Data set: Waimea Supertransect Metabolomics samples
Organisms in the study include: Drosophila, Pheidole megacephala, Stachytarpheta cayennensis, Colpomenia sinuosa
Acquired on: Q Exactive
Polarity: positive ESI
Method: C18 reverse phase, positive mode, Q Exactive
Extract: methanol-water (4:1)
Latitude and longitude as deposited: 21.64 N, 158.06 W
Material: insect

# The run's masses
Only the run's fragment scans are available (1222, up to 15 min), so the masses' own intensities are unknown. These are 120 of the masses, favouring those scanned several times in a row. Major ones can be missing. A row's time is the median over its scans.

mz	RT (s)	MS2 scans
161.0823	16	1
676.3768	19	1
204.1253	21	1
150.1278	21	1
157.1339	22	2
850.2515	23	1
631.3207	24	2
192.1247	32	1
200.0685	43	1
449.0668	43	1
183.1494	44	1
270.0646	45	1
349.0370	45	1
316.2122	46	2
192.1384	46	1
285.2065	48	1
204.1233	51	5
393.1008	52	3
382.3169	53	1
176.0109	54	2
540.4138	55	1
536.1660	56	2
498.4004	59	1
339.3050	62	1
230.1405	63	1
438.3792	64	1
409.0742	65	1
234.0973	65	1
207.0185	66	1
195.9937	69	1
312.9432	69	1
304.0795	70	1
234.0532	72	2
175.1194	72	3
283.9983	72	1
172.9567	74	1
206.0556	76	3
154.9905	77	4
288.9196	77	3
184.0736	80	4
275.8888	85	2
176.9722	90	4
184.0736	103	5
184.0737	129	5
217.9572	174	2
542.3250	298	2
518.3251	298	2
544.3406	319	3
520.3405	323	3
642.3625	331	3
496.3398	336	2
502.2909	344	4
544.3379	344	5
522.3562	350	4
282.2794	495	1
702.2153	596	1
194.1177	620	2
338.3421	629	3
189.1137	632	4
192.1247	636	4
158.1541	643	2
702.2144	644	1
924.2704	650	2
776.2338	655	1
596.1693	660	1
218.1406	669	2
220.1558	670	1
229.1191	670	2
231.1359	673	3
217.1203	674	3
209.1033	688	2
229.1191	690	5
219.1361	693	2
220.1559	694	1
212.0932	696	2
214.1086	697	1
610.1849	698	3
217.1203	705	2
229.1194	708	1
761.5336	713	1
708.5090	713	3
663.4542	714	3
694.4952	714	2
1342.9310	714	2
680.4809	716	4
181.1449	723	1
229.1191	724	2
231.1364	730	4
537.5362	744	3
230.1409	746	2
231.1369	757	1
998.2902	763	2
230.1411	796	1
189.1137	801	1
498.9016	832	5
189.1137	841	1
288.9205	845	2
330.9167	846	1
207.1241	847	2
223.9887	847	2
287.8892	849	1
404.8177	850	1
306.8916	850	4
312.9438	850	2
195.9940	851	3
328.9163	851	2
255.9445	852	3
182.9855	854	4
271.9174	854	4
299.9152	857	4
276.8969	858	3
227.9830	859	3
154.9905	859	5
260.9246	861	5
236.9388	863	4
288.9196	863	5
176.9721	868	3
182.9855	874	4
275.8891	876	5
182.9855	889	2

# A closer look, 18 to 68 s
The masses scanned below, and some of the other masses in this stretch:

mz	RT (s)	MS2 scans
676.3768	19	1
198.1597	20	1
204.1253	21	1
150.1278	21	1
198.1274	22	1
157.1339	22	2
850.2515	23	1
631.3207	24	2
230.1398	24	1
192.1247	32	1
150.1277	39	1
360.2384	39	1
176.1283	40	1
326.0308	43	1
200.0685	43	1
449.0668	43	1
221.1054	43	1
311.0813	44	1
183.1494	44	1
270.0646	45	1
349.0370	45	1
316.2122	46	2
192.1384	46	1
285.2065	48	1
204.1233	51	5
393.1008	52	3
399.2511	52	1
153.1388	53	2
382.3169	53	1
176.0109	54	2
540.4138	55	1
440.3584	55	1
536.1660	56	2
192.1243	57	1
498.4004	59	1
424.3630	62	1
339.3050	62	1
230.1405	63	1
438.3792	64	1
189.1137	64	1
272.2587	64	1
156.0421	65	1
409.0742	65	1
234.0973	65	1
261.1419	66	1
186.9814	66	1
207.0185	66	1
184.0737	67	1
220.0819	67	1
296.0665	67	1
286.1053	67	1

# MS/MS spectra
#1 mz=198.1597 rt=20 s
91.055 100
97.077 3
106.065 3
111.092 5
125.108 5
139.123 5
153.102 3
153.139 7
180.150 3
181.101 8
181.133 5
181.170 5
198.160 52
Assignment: Best ion formula, uncertain: C10H20N3O+. Estimated probability 0.70.

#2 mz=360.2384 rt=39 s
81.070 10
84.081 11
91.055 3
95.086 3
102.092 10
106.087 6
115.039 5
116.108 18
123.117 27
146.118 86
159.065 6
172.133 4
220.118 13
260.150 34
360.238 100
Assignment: Fragments: 260.150 C12H22NO5+, 146.118 C7H16NO2+, 123.117 C9H15+, 116.108 C6H14NO+. Likely formula C18H33NO6 ([M+H]+, ion C18H34NO6+). Estimated probability 0.75.
Chance of each structure for C18H33NO6 [M+H]+: 0.04 CC(C)(O)CON1C(C)(C)CC(OC(=O)CCCC(=O)O)CC1(C)C; 0.04 COC(=O)CCC(=O)OC1CC(C)(C)N(OCC(C)(C)O)C(C)(C)C1; 0.03 CC1(C)CC(O)CC(C)(C)N1CCOC(=O)CCCC(=O)OCCO (in silico); 0.89 other

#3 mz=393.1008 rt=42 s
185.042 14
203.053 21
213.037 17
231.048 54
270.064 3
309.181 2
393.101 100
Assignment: Likely formula C13H22O12 ([M+Na]+, ion C13H22NaO12+). Estimated probability 0.97.

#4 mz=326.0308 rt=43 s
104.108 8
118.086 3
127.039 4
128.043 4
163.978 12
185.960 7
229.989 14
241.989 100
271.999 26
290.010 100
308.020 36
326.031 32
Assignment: Candidate ion formulas, none certain: C8H14N3O7P2+, score 0.46. Precursor loses 2 H2O to 290.010, 3 H2O to 271.999, C6H10O5 to 163.978. Fragments with one fitting formula: 104.108 C5H14NO+.

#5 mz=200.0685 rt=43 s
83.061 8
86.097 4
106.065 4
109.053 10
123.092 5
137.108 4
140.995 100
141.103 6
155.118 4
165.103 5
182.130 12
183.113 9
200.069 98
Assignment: The ion is C7H15KNO3+. This ion alone may not settle the call. Estimated probability 0.95.

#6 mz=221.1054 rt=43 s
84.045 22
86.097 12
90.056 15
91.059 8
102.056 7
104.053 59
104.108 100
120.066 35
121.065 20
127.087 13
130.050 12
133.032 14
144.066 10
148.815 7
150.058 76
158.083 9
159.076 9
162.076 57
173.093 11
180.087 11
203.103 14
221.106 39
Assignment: Fragments with one fitting formula: 127.087 C6H11N2O+, 104.108 C5H14NO+, 90.056 C3H8NO2+, 86.097 C5H12N+, 84.045 C4H6NO+. Possible markers: 104.108 (choline), 84.045 (glutamate or glutamine fragment).

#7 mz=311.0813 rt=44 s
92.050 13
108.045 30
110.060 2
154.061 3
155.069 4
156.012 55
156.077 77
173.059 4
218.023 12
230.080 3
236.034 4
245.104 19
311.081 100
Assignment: Sulfadimethoxine, COc1cc(NS(=O)(=O)c2ccc(N)cc2)nc(OC)n1 or a close isomer (C12H14N4O4S, [M+H]+). Estimated probability 1.00. Likely class: Benzene and substituted derivatives.
Chance of each structure for C12H14N4O4S [M+H]+: 0.40 Sulfadimethoxine, COc1cc(NS(=O)(=O)c2ccc(N)cc2)nc(OC)n1; 0.09 sulphamoprine, COc1cc(OC)nc(NS(=O)(=O)c2ccc(N)cc2)n1; 0.05 Sulfadoxine, COc1ncnc(NS(=O)(=O)c2ccc(N)cc2)c1OC; 0.46 other

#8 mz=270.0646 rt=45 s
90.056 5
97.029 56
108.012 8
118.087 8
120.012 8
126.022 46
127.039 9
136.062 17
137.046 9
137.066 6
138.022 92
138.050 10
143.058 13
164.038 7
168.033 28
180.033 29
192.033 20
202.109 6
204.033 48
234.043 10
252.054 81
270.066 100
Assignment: Assigned ions: 252.054 C8H14NO6S+, 138.022 C3H8NO3S+, 97.029 C5H5O2+. The ion is C8H16NO7S+. Estimated probability 1.00. Likely class: Organic sulfonic acids and derivatives.

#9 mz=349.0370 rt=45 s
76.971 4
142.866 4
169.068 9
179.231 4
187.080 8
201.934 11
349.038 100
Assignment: Comes out with scan 7, and together they fit one molecule, C12H14N4O4S, as [M+H]+ there and [M+K]+ here. The ion is then C12H14KN4O4S+.

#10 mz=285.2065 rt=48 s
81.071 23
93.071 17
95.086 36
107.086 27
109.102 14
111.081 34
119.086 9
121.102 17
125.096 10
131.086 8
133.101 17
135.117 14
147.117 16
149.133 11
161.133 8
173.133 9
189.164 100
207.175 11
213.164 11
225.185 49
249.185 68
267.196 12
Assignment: Assigned product ions: 225.185 C14H25O2+, 189.164 C14H21+. The ion is C16H29O4+. Estimated probability 1.00.

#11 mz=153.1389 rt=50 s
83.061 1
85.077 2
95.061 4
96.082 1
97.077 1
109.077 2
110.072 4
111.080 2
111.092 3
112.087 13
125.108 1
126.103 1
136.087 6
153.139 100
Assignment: The ion is C9H17N2+. This ion alone may not settle the call.

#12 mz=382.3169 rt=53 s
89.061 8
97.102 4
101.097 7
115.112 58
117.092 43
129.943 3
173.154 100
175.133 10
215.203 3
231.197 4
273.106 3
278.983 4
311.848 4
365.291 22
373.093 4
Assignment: Fragment formulas: 173.154 C10H21O2+, 115.112 C7H15O+. Likely formula C19H40O6 ([M+NH4]+, ion C19H44NO6+). Estimated probability 0.99. Likely class: Organooxygen compounds.
Chance of each structure for C19H40O6 [M+NH4]+: 0.29 5,8,11,14-tetramethyl-4,7,10,13,16-pentaoxaicosan-2-ol, CCCCOCC(C)OCC(C)OCC(C)OCC(C)OCC(C)O; 0.11 CCCCOC(C)COC(C)COC(C)COC(C)COC(C)CO; 0.09 CC(C)COC(C)COC(C)COC(C)COC(C)COC(C)CO; 0.51 other

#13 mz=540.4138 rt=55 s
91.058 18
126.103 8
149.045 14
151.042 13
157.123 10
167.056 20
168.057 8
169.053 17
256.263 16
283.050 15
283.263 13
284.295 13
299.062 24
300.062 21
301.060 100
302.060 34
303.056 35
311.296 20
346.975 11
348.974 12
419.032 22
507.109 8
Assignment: Fragments with one fitting formula: 157.123 C9H17O2+, 149.045 C5H9O5+, 126.103 C6H12N3+.

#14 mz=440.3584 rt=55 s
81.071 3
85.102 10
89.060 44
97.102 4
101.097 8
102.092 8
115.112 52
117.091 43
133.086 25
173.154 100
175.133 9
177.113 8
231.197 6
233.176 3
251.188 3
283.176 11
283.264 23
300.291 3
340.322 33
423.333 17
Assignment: Likely formula C22H46O7 ([M+NH4]+, ion C22H50NO7+). Estimated probability 0.95. Likely class: Organooxygen compounds.
Chance of each structure for C22H46O7 [M+NH4]+: 0.12 CCCCOCC(C)OCC(C)OCC(C)OCC(C)OCC(C)OCC(C)O; 0.07 CCCCOC(C)COC(C)COC(C)COC(C)COC(C)COC(C)CO; 0.81 other

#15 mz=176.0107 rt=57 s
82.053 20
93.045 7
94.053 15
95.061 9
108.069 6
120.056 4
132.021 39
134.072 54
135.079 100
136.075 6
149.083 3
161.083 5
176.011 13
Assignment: Precursor loses CO2 to 132.021.

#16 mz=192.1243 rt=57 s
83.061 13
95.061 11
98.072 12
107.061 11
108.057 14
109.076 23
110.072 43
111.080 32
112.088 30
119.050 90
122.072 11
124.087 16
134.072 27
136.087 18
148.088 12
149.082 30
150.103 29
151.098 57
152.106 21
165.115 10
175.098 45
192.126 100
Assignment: The ion is C9H14N5+. Estimated probability 1.00.

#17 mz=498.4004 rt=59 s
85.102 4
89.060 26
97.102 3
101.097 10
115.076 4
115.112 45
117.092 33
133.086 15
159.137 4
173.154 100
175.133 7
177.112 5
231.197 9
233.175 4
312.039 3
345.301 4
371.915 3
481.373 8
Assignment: Likely formula C25H52O8 ([M+NH4]+, ion C25H56NO8+). Estimated probability 0.96. Likely class: Organooxygen compounds.

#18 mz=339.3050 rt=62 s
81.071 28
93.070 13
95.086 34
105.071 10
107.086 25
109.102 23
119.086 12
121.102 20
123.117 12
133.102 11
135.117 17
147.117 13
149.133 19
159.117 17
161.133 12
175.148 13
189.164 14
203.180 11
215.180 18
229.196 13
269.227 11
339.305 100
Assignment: Best ion formula, uncertain: C25H39+. Estimated probability 0.58.
Chance of each structure for C25H42O2 [M+H-2H2O]+: 0.11 CC(=CCCC(C)C1CCC2(C)CC3(O)C(C)CCC3C(C)=CCC12)CO; 0.04 CC(=CCCC(C)C1(O)CCC(C)=CCC=C(C)CCC=C(C)CC1)CO; 0.85 other

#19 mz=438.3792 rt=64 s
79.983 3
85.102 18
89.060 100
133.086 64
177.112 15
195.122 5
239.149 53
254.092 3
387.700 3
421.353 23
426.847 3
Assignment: Fragments: 239.149 C10H23O6+, 85.102 C6H13+. Likely formula C23H48O6 ([M+NH4]+, ion C23H52NO6+). Estimated probability 0.97. Likely class: Organooxygen compounds.

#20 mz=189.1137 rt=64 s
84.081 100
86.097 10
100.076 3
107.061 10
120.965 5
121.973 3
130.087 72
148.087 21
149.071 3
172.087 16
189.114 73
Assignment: Fragments: 172.087 C10H10N3+, 148.087 C8H10N3+, 107.061 C6H7N2+, 84.081 C5H10N+. Best ion formula, uncertain: C10H13N4+. May be an in-source fragment. Estimated probability 0.80.

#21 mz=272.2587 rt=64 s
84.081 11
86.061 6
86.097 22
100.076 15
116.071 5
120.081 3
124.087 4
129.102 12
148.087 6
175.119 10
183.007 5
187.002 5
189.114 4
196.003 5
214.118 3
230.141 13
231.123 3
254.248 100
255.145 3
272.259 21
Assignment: Fragment formulas: 100.076 C5H10NO+, 86.097 C5H12N+, 84.081 C5H10N+. Likely formula C16H33NO2 ([M+H]+, ion C16H34NO2+).

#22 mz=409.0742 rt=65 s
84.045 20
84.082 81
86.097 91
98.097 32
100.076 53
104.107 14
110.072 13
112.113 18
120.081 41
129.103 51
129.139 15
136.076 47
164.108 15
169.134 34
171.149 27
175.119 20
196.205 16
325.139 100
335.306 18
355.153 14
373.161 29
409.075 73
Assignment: Fragments with one fitting formula: 129.103 C6H13N2O+, 120.081 C8H10N+, 100.076 C5H10NO+, 86.097 C5H12N+, 84.082 C5H10N+. Possible markers: 120.081 (phenylalanine immonium), 84.082 (lysine or pipecolate immonium).

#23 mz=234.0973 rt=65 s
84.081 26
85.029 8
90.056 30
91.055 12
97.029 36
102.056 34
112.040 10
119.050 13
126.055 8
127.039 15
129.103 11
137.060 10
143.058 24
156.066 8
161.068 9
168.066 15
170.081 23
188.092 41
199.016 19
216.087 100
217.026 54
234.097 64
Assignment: The ion is C9H16NO6+. Estimated probability 1.00. Likely class: Carboxylic acids and derivatives.

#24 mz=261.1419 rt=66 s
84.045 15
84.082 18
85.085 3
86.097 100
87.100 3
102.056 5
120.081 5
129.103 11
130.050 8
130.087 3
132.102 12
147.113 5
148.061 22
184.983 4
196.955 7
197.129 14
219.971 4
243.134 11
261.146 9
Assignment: Fragments with one fitting formula: 132.102 C6H14NO2+, 120.081 C8H10N+, 86.097 C5H12N+, 84.082 C5H10N+. Possible markers: 86.097 (leucine or isoleucine immonium), 84.082 (lysine or pipecolate immonium).

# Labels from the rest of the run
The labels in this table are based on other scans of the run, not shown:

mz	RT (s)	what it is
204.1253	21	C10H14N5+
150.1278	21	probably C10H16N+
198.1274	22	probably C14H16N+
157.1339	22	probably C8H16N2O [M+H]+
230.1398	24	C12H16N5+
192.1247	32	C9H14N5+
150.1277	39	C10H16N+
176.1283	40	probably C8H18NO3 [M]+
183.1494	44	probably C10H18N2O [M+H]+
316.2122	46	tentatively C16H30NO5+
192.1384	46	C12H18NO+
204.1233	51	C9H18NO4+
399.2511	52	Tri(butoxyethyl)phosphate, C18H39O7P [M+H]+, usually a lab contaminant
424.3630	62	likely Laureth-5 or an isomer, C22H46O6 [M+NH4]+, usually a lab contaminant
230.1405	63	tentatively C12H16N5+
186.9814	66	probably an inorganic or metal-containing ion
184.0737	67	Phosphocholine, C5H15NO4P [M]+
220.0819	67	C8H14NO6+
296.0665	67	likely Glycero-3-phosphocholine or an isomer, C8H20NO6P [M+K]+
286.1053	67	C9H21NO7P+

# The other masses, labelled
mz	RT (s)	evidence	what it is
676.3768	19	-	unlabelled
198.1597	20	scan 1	tentatively C10H20N3O+
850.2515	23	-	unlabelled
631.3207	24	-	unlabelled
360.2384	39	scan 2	probably C18H33NO6 [M+H]+
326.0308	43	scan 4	unlabelled
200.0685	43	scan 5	probably C7H15KNO3+
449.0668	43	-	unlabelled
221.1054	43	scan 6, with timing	probably [M+K]+ of the molecule that gives 183.1494 (C10H18N2O)
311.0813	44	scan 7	Sulfadimethoxine or an isomer, C12H14N4O4S [M+H]+, often an added standard
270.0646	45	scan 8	C8H16NO7S+
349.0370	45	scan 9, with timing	probably [M+K]+ of the molecule that gives 311.0813 (Sulfadimethoxine or an isomer), often an added standard
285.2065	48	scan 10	C16H29O4+
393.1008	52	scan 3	probably C13H22O12 [M+Na]+
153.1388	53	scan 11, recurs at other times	probably C9H17N2+ (perhaps background, or a peak's tail)
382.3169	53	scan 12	probably C19H40O6 [M+NH4]+
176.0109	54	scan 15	unlabelled
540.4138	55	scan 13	unlabelled
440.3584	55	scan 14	probably C22H46O7 [M+NH4]+
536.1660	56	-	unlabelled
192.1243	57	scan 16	C9H14N5+
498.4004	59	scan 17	probably C25H52O8 [M+NH4]+
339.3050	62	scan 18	tentatively C25H39+
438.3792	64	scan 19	probably C23H48O6 [M+NH4]+
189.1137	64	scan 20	tentatively C10H13N4+
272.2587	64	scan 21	probably C16H33NO2 [M+H]+
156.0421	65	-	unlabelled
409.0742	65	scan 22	unlabelled
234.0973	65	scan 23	C9H16NO6+
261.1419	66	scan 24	unlabelled
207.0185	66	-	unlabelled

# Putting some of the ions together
- At 44 s, 2 masses probably come from one molecule, Sulfadimethoxine or an isomer (C12H14N4O4S), often an added standard: 311.0813 [M+H]+ and 349.0370 [M+K]+.
- At 44 s, 2 masses probably come from one molecule, C10H18N2O: 183.1494 [M+H]+ and 221.1054 [M+K]+.